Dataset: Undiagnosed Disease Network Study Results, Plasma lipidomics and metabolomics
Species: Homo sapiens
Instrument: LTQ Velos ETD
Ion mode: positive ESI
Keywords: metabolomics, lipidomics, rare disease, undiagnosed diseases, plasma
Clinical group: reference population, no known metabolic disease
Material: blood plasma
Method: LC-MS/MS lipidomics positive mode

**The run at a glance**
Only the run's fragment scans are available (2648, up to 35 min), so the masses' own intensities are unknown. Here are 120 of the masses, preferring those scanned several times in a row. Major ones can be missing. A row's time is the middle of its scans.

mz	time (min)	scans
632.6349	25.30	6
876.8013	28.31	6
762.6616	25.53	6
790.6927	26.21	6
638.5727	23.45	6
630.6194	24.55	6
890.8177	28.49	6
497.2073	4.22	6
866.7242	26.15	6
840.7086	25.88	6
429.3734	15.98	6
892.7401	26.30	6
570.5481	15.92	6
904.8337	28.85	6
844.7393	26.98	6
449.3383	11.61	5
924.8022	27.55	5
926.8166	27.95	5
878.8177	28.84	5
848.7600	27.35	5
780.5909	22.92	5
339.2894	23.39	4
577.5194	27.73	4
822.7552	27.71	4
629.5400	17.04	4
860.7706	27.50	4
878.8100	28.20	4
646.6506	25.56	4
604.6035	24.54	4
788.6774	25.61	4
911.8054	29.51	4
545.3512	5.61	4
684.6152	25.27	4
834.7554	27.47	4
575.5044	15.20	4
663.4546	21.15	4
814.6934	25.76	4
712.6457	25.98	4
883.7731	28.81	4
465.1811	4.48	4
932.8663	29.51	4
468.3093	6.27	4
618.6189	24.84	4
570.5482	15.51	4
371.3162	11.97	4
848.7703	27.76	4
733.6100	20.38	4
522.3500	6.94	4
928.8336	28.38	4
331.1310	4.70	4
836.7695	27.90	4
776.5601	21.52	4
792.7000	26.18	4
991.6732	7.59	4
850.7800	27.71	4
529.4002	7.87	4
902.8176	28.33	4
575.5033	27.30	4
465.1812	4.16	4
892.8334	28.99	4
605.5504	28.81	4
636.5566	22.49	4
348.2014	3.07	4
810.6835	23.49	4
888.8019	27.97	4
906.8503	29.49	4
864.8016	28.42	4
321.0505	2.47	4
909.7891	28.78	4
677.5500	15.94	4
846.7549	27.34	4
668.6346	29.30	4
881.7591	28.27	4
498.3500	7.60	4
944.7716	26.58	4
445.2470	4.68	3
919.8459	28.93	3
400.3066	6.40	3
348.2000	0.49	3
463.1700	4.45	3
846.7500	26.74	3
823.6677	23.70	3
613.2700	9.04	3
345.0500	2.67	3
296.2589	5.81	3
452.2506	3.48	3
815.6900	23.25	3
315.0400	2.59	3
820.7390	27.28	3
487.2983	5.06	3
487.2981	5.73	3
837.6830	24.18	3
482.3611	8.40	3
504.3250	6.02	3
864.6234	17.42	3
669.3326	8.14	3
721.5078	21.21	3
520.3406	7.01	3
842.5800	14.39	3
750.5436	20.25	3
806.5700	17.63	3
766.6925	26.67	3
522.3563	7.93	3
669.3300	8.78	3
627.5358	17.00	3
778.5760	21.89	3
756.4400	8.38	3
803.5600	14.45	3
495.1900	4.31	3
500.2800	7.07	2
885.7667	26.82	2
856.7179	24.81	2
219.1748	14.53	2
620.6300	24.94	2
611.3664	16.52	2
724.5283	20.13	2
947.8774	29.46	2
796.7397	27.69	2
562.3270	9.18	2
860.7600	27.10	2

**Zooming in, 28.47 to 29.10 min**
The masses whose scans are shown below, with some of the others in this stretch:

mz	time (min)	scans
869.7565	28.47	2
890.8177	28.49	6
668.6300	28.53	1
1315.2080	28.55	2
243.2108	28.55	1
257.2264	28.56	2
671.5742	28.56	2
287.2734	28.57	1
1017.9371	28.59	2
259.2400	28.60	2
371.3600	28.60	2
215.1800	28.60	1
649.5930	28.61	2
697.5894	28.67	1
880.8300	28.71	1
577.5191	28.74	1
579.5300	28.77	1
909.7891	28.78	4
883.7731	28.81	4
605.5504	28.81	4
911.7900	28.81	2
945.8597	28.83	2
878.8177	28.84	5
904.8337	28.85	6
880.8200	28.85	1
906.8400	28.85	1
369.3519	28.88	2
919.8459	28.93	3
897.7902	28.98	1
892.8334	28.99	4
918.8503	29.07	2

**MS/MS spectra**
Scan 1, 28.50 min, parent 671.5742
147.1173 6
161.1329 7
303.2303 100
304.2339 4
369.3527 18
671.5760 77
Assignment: Tentatively the lipid CE 18:2 (C45H76O2, [M+Na]+).

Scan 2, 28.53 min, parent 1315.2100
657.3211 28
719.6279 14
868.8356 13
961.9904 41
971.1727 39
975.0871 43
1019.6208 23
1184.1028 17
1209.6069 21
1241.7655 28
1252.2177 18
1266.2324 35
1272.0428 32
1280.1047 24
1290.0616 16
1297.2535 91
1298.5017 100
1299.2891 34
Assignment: Ion formula C90H156NO4+; adduct and structure open. Another ion of the same compound would help confirm this.

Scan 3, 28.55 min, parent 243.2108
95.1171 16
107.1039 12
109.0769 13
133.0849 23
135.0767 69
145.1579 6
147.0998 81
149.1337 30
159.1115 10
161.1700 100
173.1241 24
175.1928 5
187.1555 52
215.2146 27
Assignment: Ion formula C18H27+; adduct and structure open. A better scan would help confirm this. Some main peaks are unassigned, so the spectrum may be mixed.

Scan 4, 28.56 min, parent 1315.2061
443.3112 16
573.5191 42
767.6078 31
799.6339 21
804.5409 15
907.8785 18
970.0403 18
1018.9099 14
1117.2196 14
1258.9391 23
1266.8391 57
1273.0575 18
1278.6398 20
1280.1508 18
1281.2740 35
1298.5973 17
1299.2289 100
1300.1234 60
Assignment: Tentative composition C90H156NO4+. Another ion of the same compound would help confirm this. Some main peaks are unassigned, so the spectrum may be mixed.

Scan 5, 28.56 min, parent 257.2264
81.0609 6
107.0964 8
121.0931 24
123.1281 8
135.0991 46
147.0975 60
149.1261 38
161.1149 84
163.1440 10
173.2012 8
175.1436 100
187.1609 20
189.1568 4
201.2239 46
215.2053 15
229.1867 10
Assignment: Ion formula C19H29+; adduct and structure open. A better scan would help confirm this. Some main peaks are unassigned, so the spectrum may be mixed.

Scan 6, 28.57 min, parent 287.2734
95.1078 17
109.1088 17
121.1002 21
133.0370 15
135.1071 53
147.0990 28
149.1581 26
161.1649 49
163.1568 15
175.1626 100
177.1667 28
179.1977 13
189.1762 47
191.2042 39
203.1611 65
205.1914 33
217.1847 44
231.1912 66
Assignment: Ion formula C21H35+; adduct and structure open. A better scan would help confirm this. Some main peaks are unassigned, so the spectrum may be mixed.

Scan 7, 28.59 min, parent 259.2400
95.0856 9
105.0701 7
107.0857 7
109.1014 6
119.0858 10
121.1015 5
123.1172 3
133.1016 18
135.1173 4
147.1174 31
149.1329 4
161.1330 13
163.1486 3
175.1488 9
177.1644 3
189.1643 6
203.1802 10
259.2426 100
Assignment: By mass alone: 123.1172 C9H15+, 109.1014 C8H13+, 95.0856 C7H11+. No confident formula. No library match.

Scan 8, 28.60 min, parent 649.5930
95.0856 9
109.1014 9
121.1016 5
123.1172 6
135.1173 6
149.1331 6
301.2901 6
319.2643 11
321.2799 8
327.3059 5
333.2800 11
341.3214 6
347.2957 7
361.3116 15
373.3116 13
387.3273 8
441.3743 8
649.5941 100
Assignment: Elutes with scan 1, and together they fit one molecule, C45H76O2, as [M+Na]+ there and [M+H]+ here. That would make the ion C45H77O2+.

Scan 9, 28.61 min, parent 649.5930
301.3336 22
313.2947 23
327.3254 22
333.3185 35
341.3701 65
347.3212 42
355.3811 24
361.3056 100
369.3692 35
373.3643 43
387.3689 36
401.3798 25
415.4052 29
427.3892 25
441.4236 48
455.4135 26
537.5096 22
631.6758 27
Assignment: Appears at about the same time as scan 1, and the two masses fit one molecule, C45H76O2, as [M+Na]+ there and [M+H]+ here. So this ion is probably C45H77O2+.

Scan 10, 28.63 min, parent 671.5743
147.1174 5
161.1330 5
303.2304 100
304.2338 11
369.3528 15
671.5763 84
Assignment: Tentatively the lipid CE 18:2 (C45H76O2, [M+Na]+).

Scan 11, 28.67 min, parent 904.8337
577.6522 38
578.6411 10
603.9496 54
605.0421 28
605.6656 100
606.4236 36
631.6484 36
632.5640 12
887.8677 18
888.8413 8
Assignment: Tentative composition C57H110NO6+.

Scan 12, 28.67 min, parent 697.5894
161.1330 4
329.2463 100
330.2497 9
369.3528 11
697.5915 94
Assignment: Fragment formulas: 369.3528 C27H45+, 329.2463 C20H34NaO2+, 161.1330 C12H17+. Likely formula C47H78O2 ([M+Na]+, ion C47H78NaO2+). Class: Steroids and steroid derivatives.

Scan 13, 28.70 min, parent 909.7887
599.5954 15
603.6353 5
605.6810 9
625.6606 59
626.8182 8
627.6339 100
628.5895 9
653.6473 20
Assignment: Ion formula C57H106NaO6+; adduct and structure open. A better scan would help confirm this.

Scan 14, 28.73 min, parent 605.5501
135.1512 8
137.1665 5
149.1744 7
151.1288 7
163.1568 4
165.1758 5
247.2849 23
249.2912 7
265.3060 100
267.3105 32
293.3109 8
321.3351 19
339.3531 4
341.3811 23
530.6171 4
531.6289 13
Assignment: Ion formula C39H73O4+; adduct and structure open. A better scan would help confirm this.

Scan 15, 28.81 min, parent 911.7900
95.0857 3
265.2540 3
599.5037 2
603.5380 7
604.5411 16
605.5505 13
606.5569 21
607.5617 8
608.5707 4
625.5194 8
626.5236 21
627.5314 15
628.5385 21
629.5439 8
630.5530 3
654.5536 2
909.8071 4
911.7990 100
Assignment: By mass alone: 95.0857 C7H11+. No confident formula. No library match.

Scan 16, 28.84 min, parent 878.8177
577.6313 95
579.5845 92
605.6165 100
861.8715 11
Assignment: Tentative composition C55H108NO6+. A better scan would help confirm this.

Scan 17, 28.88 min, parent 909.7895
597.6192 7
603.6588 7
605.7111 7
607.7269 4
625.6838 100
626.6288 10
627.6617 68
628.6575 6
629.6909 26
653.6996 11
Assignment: Ion formula C57H106NaO6+; adduct and structure open. A better scan would help confirm this.

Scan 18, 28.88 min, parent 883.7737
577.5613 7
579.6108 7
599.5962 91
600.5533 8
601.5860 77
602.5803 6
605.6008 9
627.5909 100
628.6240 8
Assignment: Ion formula C55H104NaO6+; adduct and structure open. A better scan would help confirm this.

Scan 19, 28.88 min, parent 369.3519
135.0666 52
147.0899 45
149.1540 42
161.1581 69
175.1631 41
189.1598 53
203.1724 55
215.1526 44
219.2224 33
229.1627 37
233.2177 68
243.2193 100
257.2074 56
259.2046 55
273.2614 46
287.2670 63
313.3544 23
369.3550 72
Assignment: By mass alone: 135.0666 C6H7N4+. No confident formula. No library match.

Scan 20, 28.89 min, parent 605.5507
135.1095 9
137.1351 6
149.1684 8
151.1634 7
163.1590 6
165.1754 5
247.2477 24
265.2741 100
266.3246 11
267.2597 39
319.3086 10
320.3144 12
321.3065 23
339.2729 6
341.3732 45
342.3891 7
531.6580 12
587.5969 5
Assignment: Tentative composition C39H73O4+.

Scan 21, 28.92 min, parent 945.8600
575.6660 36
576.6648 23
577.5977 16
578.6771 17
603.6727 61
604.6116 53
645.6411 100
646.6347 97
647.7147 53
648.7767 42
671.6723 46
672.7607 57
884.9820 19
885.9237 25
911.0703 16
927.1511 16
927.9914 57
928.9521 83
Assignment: Tentative composition C59H113N2O6+. Another ion of the same compound would help confirm this.

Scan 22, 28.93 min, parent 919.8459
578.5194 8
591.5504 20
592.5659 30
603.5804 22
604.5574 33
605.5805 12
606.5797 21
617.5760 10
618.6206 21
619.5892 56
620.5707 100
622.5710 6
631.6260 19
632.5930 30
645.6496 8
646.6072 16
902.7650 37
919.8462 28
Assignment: Tentative composition C57H111N2O6+. Another ion of the same compound would help confirm this.

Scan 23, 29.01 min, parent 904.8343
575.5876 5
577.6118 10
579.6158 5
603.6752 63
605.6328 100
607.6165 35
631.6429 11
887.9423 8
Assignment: Ion formula C57H110NO6+; adduct and structure open. A better scan would help confirm this.

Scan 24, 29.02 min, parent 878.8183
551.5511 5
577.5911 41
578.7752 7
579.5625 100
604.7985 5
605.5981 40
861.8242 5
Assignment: Tentative composition C55H108NO6+.

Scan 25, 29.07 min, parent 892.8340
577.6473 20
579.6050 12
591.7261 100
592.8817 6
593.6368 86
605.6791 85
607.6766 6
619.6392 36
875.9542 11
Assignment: Tentative composition C56H110NO6+.

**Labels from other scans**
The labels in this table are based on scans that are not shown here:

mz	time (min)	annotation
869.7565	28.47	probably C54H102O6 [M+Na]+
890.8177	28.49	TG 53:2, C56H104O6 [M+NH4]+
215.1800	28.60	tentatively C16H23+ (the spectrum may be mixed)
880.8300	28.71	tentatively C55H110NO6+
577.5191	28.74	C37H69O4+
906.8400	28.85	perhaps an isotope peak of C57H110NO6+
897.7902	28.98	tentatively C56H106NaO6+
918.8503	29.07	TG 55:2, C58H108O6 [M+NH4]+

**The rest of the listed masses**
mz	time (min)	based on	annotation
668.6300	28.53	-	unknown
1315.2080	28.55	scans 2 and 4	probably C90H156NO4+
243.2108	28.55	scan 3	probably C18H27+ (the spectrum may be mixed)
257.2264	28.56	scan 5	probably C19H29+ (the spectrum may be mixed)
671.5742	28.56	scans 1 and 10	tentatively CE 18:2, C45H76O2 [M+Na]+
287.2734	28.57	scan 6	probably C21H35+ (the spectrum may be mixed)
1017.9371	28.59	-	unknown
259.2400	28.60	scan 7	unknown
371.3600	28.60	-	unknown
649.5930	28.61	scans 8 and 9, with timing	probably [M+H]+ of the molecule that gives 671.5742 (tentatively CE 18:2)
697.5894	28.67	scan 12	probably C47H78O2 [M+Na]+
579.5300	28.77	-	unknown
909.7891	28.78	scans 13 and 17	probably C57H106NaO6+
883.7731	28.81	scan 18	probably C55H104NaO6+
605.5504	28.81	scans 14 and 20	probably C39H73O4+
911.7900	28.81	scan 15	unknown
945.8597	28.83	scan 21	tentatively C59H113N2O6+
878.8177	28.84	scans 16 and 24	tentatively C55H108NO6+
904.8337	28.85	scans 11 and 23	tentatively C57H110NO6+
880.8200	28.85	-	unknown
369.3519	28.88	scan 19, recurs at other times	unknown (perhaps background, or a peak's tail)
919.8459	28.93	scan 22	tentatively C57H111N2O6+
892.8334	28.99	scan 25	tentatively C56H110NO6+

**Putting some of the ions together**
- At 28.56 min, 2 masses probably come from one molecule, tentatively CE 18:2 (C45H76O2): 671.5742 [M+Na]+ and 649.5930 [M+H]+.